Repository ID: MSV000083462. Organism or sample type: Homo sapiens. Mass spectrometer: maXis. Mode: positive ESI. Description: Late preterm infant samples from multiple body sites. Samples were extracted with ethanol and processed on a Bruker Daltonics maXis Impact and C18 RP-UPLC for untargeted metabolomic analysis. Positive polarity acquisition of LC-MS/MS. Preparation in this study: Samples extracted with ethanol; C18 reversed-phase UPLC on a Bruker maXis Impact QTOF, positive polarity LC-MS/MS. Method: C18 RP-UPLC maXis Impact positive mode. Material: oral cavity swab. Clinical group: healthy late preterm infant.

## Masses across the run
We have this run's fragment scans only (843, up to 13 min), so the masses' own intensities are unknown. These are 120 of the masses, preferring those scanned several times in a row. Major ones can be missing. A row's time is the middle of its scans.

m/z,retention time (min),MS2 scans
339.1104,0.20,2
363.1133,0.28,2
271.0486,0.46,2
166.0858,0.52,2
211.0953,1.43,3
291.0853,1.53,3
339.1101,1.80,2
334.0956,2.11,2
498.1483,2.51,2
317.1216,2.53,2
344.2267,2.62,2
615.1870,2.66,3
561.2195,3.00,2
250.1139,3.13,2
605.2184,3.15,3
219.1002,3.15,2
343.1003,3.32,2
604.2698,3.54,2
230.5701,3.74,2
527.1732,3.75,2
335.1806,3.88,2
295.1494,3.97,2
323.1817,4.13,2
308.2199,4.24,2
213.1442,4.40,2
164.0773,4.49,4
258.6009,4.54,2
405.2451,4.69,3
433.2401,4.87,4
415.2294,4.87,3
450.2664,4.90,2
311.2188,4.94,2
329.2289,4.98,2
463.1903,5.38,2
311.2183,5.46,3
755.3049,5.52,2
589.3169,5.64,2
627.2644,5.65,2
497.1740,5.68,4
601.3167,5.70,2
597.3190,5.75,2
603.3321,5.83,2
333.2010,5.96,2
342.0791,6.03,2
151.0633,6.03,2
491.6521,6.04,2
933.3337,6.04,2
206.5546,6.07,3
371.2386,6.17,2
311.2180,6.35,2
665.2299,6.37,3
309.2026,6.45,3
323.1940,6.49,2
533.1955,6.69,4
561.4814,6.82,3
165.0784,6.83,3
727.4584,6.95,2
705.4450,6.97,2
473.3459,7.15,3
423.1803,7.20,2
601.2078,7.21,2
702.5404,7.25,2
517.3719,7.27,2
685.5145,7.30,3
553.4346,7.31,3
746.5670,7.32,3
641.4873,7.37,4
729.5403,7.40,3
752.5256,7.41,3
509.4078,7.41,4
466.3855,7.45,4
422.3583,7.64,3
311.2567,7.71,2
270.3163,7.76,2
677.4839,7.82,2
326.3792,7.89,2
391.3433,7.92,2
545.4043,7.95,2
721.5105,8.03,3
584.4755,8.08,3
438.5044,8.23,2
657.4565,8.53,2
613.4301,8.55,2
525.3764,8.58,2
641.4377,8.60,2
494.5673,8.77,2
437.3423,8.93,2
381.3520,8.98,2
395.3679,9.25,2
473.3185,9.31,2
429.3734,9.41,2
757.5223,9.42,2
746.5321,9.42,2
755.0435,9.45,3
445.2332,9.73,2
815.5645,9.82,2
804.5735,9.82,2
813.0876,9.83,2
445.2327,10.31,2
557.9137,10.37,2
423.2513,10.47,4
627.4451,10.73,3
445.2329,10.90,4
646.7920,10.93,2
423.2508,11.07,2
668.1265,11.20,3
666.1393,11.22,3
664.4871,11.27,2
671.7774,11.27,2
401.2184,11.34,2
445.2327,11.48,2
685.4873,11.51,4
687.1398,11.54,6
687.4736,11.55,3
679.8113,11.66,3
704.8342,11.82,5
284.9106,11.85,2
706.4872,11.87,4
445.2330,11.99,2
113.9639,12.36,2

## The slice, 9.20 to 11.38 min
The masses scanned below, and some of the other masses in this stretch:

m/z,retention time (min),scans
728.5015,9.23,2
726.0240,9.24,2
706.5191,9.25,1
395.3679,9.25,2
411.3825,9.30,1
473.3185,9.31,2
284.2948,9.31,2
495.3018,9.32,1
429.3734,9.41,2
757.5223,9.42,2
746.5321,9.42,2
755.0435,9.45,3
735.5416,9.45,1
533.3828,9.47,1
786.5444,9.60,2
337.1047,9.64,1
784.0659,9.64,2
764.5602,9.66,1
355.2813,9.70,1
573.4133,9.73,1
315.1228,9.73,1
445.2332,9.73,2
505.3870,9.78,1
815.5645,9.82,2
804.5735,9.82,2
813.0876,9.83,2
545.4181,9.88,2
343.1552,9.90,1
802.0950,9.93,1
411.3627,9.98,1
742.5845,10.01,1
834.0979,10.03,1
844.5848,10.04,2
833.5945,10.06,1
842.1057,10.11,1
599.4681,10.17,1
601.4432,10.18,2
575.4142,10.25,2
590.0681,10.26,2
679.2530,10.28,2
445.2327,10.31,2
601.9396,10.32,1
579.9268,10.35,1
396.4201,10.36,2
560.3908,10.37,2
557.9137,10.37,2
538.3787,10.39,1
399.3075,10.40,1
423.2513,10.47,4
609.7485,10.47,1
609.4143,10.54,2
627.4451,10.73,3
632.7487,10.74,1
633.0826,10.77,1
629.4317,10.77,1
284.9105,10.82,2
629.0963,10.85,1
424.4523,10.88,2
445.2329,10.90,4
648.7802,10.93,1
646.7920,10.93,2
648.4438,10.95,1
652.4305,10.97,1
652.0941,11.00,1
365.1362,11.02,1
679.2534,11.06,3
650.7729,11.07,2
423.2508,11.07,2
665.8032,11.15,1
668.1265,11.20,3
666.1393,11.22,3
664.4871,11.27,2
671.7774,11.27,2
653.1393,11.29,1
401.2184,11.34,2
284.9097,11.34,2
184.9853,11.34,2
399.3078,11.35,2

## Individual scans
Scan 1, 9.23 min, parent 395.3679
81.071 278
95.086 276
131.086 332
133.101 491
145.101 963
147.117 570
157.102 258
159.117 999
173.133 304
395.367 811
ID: Ion formula probably C29H47+. Class: Steroids and steroid derivatives.
Possible structures (probability):
Ikshusterol, CCC(CCC(C)C1CCC2C3C(O)C=C4CC(O)CCC4(C)C3CCC12C)C(C)C as [M+H-2H2O]+: 19%
Stigmast-4-ene-3,6-diol, CCC(CCC(C)C1CCC2C3CC(O)C4=CC(O)CCC4(C)C3CCC12C)C(C)C as [M+H-2H2O]+: 4%
CCC(CCC(C)C1CCC2C3C=CC4=CC=CCC4(C)C3CCC12C)C(C)C as [M+H]+: 4%
none of these: 73%
Assigned peaks:
395.367 C29H47+ (precursor)
173.133 C13H17+
159.117 C12H15+
157.102 C12H13+
147.117 C11H15+
145.101 C11H13+
133.101 C10H13+
131.086 C10H11+
95.086 C7H11+
81.071 C6H9+

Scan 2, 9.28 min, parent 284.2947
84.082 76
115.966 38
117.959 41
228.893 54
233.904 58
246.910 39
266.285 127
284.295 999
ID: A weak lead: SPB 18:1;O, C18H37NO, [M+H]+.

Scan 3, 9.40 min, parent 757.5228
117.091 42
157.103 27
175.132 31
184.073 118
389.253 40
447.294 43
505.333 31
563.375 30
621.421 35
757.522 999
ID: Ion formula probably C42H75N2NaO6P+. Another ion of the same compound would help confirm this.
Assigned peaks:
757.522 C42H75N2NaO6P+ (precursor)
175.132 C9H19O3+
117.091 C6H13O2+

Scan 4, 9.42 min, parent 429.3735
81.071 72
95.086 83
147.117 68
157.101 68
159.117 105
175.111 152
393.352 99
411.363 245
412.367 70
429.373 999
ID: Tentatively CCC(CCC(C)C1CCC2C3C(=O)C=C4CC(O)CCC4(C)C3CCC12C)C(C)C or a related isomer (C29H48O2, [M+H]+). Class: Steroids and steroid derivatives.
Possible structures for C29H48O2 [M+H]+ (probability):
CCC(CCC(C)C1CCC2C3C(=O)C=C4CC(O)CCC4(C)C3CCC12C)C(C)C: 24%
6alpha-hydroxystigmast-4-en-3-one, CCC(CCC(C)C1CCC2C3CC(O)C4=CC(=O)CCC4(C)C3CCC12C)C(C)C: 10%
CCC(CCC(C)C1CCC2C3C(C=O)=C4CC(O)CCC4(C)C3CCC12C)C(C)C: 5%
none of these: 61%
Assigned peaks:
429.373 C29H49O2+ (precursor)
411.363 C29H47O+ (loss of H2O)
393.352 C29H45+ (loss of 2 H2O)
175.111 C12H15O+
159.117 C12H15+
157.101 C12H13+
147.117 C11H15+
95.086 C7H11+
81.071 C6H9+

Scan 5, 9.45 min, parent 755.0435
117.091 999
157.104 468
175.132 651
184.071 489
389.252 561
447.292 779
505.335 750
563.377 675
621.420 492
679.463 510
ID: No annotation.

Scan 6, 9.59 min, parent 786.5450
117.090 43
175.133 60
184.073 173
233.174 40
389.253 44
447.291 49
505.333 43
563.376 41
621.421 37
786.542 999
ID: Ion formula probably C44H78NNaO7P+. Another ion of the same compound would help confirm this.
Assigned peaks:
786.542 C44H78NNaO7P+ (precursor)
233.174 C12H25O4+
175.133 C9H19O3+
117.090 C6H13O2+

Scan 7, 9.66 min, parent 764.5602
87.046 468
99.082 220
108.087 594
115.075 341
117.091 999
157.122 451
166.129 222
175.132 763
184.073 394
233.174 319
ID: Probably PC O-36:6, C44H78NO7P, as [M+H]+. A better scan would help confirm this.
Assigned peaks:
233.174 C12H25O4+
184.073 C5H15NO4P+
175.132 C9H19O3+
157.122 C9H17O2+
117.091 C6H13O2+
115.075 C6H11O2+
87.046 C4H7O2+

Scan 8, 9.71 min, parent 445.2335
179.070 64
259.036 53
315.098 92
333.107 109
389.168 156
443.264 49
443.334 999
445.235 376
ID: Ion formula probably C20H39NaO7P+. Much of the strong signal is not assigned to this ion.

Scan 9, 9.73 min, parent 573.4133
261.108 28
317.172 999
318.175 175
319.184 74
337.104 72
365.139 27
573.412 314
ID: Ion C33H58NaO6+, likely [M+Na]+ of C33H58O6; structure open.
Assigned peaks:
573.412 C33H58NaO6+ (precursor)
319.184 C17H28NaO4+
317.172 C17H26NaO4+

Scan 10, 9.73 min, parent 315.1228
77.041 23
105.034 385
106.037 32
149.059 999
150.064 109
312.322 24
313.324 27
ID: [M+H]+ of C18H18O5; probably Diethylene glycol dibenzoate, O=C(OCCOCCOC(=O)c1ccccc1)c1ccccc1 or a near isomer.
Possible structures for C18H18O5 [M+H]+ (probability):
Diethylene glycol dibenzoate, O=C(OCCOCCOC(=O)c1ccccc1)c1ccccc1: 42%
none of these: 58%
Assigned peaks:
149.059 C9H9O2+
105.034 C7H5O+

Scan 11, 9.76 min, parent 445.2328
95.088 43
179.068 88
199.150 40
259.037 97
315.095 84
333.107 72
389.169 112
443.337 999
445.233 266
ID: Ion formula probably C20H39NaO7P+. Much of the strong signal is not assigned to this ion.

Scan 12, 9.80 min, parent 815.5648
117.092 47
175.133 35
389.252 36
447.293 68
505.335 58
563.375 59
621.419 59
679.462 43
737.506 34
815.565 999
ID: Ion formula probably C46H81NaO8P+. Another ion of the same compound would help confirm this.
Assigned peaks:
815.565 C46H81NaO8P+ (precursor)
737.506 C40H75NaO8P+ (loss of C6H6)
175.133 C9H19O3+
117.092 C6H13O2+

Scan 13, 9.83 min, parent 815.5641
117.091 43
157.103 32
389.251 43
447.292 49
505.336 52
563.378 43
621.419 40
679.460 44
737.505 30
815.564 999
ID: Ion formula probably C46H81NaO8P+. Another ion of the same compound would help confirm this.
Assigned peaks:
815.564 C46H81NaO8P+ (precursor)
737.505 C40H75NaO8P+ (loss of C6H6)
563.378 C31H57NaO5P+
505.336 C28H51NaO4P+
157.103 C12H13+
117.091 C6H13O2+

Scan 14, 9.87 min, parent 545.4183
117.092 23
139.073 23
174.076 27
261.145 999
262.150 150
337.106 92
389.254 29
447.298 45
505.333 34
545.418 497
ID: Ion C32H58NaO5+, likely [M+Na]+ of C32H58O5; structure open.
Possible structures for C32H58O5 [M+Na]+ (probability):
CCCCCCCCCCCCCCCCCC(=O)OC1CCC(C)C23OC(C)C(CC(O)C12C)C3O (in silico): 4%
CCCCCCCCCCCCCCCCCC(=O)OC1CCC(O)C2CC(=O)OC(C)CCCCC12 (in silico): 3%
CCCCCCCCCCCCCCCCCOC1OC2OC3(C)CCC4C(C)CCC(C1C)C24OO3 (in silico): 3%
none of these: 90%

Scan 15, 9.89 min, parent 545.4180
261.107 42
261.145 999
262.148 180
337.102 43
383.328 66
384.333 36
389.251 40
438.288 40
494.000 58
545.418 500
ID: Ion C32H58NaO5+, likely [M+Na]+ of C32H58O5; structure open.
Possible structures for C32H58O5 [M+Na]+ (probability):
CCCCCCCCCCCCCCCCCC(=O)OC1CCC(C)C23OC(C)C(CC(O)C12C)C3O (in silico): 4%
CCCCCCCCCCCCCCCCCC(=O)OC1CCC(O)C2CC(=O)OC(C)CCCCC12 (in silico): 3%
CCCCCCCCCCCCCCCCCOC1OC2OC3(C)CCC4C(C)CCC(C1C)C24OO3 (in silico): 3%
none of these: 90%
Assigned peaks:
545.418 C32H58NaO5+ (precursor)
383.328 C25H44NaO+
261.107 C13H18NaO4+

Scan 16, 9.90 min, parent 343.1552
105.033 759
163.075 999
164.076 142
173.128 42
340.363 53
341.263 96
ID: Tentatively Di(propylene glycol) dibenzoate, CC(COCC(C)OC(=O)c1ccccc1)OC(=O)c1ccccc1 (C20H22O5, [M+H]+). Class: Benzene and substituted derivatives.
Possible structures for C20H22O5 [M+H]+ (probability):
Di(propylene glycol) dibenzoate, CC(COCC(C)OC(=O)c1ccccc1)OC(=O)c1ccccc1: 61%
2-(2-benzoyloxypropoxy)propyl benzoate, CC(COC(=O)c1ccccc1)OCC(C)OC(=O)c1ccccc1: 11%
3-(3-benzoyloxypropoxy)propyl benzoate, O=C(OCCCOCCCOC(=O)c1ccccc1)c1ccccc1: 10%
2-(1-benzoyloxypropan-2-yloxy)propyl benzoate, CC(COC(=O)c1ccccc1)OC(C)COC(=O)c1ccccc1: 9%
none of these: 9%
Assigned peaks:
163.075 C10H11O2+
105.033 C7H5O+

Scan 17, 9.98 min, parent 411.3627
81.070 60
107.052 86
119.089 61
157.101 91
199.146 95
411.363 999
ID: Composition C29H47O+; not identified further. Class: Steroids and steroid derivatives. A better scan would help confirm this.
Possible structures for C29H46O [M+H]+ (probability):
Stigmasta-3,5-dien-7-one, CCC(CCC(C)C1CCC2C3C(=O)C=C4C=CCCC4(C)C3CCC12C)C(C)C: 18%
CCC(CCC(C)C1CCC2C3=CC=C4CC(O)C=CC4(C)C3CCC21C)C(C)C: 17%
CCC(C=CC(C)C1CCC2C3CC(=O)C4CC=CCC4(C)C3CCC12C)C(C)C: 11%
none of these: 54%
Assigned peaks:
411.363 C29H47O+ (precursor)
199.146 C15H19+
157.101 C12H13+
81.070 C6H9+

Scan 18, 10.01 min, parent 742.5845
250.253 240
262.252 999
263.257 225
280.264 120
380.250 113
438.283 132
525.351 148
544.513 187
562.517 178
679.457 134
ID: Ion C42H80NO9+, likely [M+H]+ of C42H79NO9; structure open. Class: Sphingolipids.
Assigned peaks:
562.517 C36H68NO3+
544.513 C36H66NO2+
280.264 C18H34NO+
262.252 C18H32N+
250.253 C17H32N+

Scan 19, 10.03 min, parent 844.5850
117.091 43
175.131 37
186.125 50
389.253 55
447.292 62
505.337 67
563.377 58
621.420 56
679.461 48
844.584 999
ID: Unassigned.

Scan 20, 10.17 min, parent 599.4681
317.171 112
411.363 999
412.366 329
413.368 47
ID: Ion C38H63O5+, likely [M+H]+ of C38H62O5; structure open.
Possible structures for C38H62O5 [M+H]+ (probability):
CCC(CCC(C)C1CCC2C3C(=O)C=C4CC(OC(=O)CCCCCCCC(=O)O)CCC4(C)C3CCC12C)C(C)C (in silico): 15%
none of these: 85%
Assigned peaks:
411.363 C29H47O+
317.171 C19H25O4+

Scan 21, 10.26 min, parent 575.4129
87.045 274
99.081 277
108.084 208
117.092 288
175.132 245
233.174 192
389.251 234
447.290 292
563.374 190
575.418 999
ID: Candidate ion formulas, none certain: C38H55O4+ 0.22. Fragments with one fitting formula: 87.045 C4H7O2+.

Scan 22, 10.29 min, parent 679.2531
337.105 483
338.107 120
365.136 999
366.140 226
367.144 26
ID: Candidate ion formulas, none certain: C40H39O10+ 0.37.

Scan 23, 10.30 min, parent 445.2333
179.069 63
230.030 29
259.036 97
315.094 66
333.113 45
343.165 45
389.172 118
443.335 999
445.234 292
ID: Ion formula probably C20H39NaO7P+. Much of the strong signal is not assigned to this ion.

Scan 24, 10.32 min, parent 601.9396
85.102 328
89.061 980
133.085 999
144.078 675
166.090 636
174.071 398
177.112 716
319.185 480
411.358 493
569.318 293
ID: Fragments with one fitting formula: 89.061 C4H9O2+, 85.102 C6H13+.

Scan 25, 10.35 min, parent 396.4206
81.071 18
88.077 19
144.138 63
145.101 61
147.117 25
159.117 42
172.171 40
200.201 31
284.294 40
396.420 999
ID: Ion formula probably C26H54NO+.
Possible structures for C26H53NO [M+H]+ (probability):
16-methyl-N-octylheptadecanamide, CCCCCCCCNC(=O)CCCCCCCCCCCCCCC(C)C: 8%
N-octadecyloctanamide, CCCCCCCCCCCCCCCCCCNC(=O)CCCCCCC: 4%
none of these: 88%
Assigned peaks:
396.420 C26H54NO+ (precursor)
284.294 C18H38NO+
200.201 C12H26NO+
172.171 C10H22NO+
144.138 C8H18NO+
88.077 C4H10NO+
81.071 C6H9+

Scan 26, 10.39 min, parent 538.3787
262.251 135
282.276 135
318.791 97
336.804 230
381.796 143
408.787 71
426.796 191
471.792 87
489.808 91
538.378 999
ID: Unknown.

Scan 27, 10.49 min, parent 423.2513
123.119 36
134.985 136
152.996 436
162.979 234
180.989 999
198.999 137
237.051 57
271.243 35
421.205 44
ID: Ion C20H40O7P+, likely [M+H]+ of C20H39O7P; structure open. A better scan would help confirm this.
Possible structures for C20H39O7P [M+H]+ (probability):
dibutyl 2-dibutoxyphosphorylbutanedioate, CCCCOC(=O)CC(C(=O)OCCCC)P(=O)(OCCCC)OCCCC: 30%
(1,4-dioctoxy-1,4-dioxobutan-2-yl)phosphonic acid, CCCCCCCCOC(=O)CC(C(=O)OCCCCCCCC)P(=O)(O)O: 11%
none of these: 59%
Assigned peaks:
237.051 C8H14O6P+
198.999 C4H8O7P+
180.989 C4H6O6P+
162.979 C4H4O5P+
152.996 C3H6O5P+
134.985 C3H4O4P+

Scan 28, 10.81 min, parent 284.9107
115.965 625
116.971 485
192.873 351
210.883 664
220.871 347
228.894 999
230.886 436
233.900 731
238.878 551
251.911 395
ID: Likely inorganic or metal-containing ion.

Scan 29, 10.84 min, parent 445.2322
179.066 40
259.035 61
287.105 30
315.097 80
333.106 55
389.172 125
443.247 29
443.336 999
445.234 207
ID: Ion formula probably C20H39NaO7P+. Much of the strong signal is not assigned to this ion.

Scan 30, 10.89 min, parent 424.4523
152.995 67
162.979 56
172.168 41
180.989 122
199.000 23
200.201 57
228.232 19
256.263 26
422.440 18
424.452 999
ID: Composition C28H58NO+; not identified further. A better scan would help confirm this.

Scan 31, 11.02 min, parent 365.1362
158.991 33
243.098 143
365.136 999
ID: Composition C20H22NaO5+; not identified further. A better scan would help confirm this.

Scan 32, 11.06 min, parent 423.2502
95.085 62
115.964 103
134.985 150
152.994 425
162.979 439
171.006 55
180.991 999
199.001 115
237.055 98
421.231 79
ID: Tentatively dibutyl 2-dibutoxyphosphorylbutanedioate, CCCCOC(=O)CC(C(=O)OCCCC)P(=O)(OCCCC)OCCCC (C20H39O7P, [M+H]+). A better scan would help confirm this.
Possible structures for C20H39O7P [M+H]+ (probability):
dibutyl 2-dibutoxyphosphorylbutanedioate, CCCCOC(=O)CC(C(=O)OCCCC)P(=O)(OCCCC)OCCCC: 54%
none of these: 46%
Assigned peaks:
180.991 C4H6O6P+
162.979 C4H4O5P+
152.994 C3H6O5P+
134.985 C3H4O4P+
95.085 C7H11+

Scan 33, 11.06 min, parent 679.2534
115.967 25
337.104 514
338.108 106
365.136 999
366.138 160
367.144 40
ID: Candidate ion formulas, none certain: C40H39O10+ 0.29.

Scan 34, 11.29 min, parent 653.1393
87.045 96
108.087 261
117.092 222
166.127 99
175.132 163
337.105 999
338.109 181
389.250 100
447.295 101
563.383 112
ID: Fragments with one fitting formula: 87.045 C4H7O2+.

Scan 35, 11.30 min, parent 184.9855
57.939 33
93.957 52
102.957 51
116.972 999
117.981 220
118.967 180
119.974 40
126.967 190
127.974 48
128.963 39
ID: Likely inorganic or metal-containing ion.

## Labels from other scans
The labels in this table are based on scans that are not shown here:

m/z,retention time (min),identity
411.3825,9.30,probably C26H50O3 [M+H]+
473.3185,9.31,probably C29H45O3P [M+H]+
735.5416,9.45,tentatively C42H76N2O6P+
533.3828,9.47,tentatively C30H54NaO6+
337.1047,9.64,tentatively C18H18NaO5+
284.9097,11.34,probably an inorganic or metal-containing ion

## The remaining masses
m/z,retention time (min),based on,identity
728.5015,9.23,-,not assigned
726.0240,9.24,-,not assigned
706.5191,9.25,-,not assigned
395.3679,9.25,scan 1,tentatively C29H47+
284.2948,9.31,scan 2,"tentatively SPB 18:1;O, C18H37NO [M+H]+"
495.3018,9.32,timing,probably [M+Na]+ of the molecule that gives 473.3185 (C29H45O3P)
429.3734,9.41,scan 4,"tentatively CCC(CCC(C)C1CCC2C3C(=O)C=C4CC(O)CCC4(C)C3CCC12C)C(C)C or an isomer, C29H48O2 [M+H]+"
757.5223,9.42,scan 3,tentatively C42H75N2NaO6P+
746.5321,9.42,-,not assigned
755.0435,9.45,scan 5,not assigned
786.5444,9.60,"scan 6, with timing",probably [M+Na]+ of the molecule that gives 764.5602 (likely PC O-36:6)
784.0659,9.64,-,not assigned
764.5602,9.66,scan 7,"likely PC O-36:6, C44H78NO7P [M+H]+"
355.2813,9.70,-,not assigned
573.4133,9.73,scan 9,probably C33H58O6 [M+Na]+
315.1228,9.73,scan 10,"likely Diethylene glycol dibenzoate or an isomer, C18H18O5 [M+H]+, usually a lab contaminant"
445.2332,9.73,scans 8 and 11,tentatively C20H39NaO7P+ (the spectrum may be mixed)
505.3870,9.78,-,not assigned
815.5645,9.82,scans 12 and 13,tentatively C46H81NaO8P+
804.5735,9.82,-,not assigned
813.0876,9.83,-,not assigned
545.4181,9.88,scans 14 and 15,probably C32H58O5 [M+Na]+
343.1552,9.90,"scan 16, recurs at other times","tentatively Di(propylene glycol) dibenzoate, C20H22O5 [M+H]+, usually a lab contaminant (perhaps background, or a peak's tail)"
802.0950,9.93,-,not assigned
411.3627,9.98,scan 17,probably C29H47O+
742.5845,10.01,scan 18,probably C42H79NO9 [M+H]+
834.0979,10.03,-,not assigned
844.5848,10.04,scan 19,not assigned
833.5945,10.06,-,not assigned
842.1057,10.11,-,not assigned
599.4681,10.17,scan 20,probably C38H62O5 [M+H]+
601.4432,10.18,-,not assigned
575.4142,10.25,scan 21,not assigned
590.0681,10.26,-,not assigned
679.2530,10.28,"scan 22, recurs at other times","not assigned (perhaps background, or a peak's tail)"
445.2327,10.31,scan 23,tentatively C20H39NaO7P+ (the spectrum may be mixed)
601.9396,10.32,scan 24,not assigned
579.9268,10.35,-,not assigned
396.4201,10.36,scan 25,tentatively C26H54NO+
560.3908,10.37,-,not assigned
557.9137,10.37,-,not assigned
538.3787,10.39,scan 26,not assigned
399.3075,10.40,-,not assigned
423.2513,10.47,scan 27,probably C20H39O7P [M+H]+
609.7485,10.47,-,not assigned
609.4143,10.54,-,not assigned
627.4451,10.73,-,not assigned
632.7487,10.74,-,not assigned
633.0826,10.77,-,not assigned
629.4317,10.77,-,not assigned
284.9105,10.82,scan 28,probably an inorganic or metal-containing ion
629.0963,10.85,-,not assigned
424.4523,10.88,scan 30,probably C28H58NO+
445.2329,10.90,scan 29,tentatively C20H39NaO7P+ (the spectrum may be mixed)
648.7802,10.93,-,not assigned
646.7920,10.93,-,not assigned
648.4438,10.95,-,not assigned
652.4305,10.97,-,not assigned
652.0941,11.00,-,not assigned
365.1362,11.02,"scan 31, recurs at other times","probably C20H22NaO5+ (perhaps background, or a peak's tail)"
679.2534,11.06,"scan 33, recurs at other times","not assigned (perhaps background, or a peak's tail)"
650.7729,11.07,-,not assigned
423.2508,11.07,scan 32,"tentatively dibutyl 2-dibutoxyphosphorylbutanedioate, C20H39O7P [M+H]+, usually a lab contaminant"
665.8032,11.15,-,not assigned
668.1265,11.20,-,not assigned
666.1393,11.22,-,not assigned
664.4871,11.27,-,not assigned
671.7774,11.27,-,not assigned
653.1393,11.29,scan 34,not assigned
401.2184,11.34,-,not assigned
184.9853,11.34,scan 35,probably an inorganic or metal-containing ion
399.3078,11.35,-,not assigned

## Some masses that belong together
- At 9.31 min, 2 masses probably come from one molecule, C29H45O3P: 473.3185 [M+H]+ and 495.3018 [M+Na]+.
- At 9.66 min, 2 masses probably come from one molecule, likely PC O-36:6 (C44H78NO7P): 764.5602 [M+H]+ and 786.5444 [M+Na]+.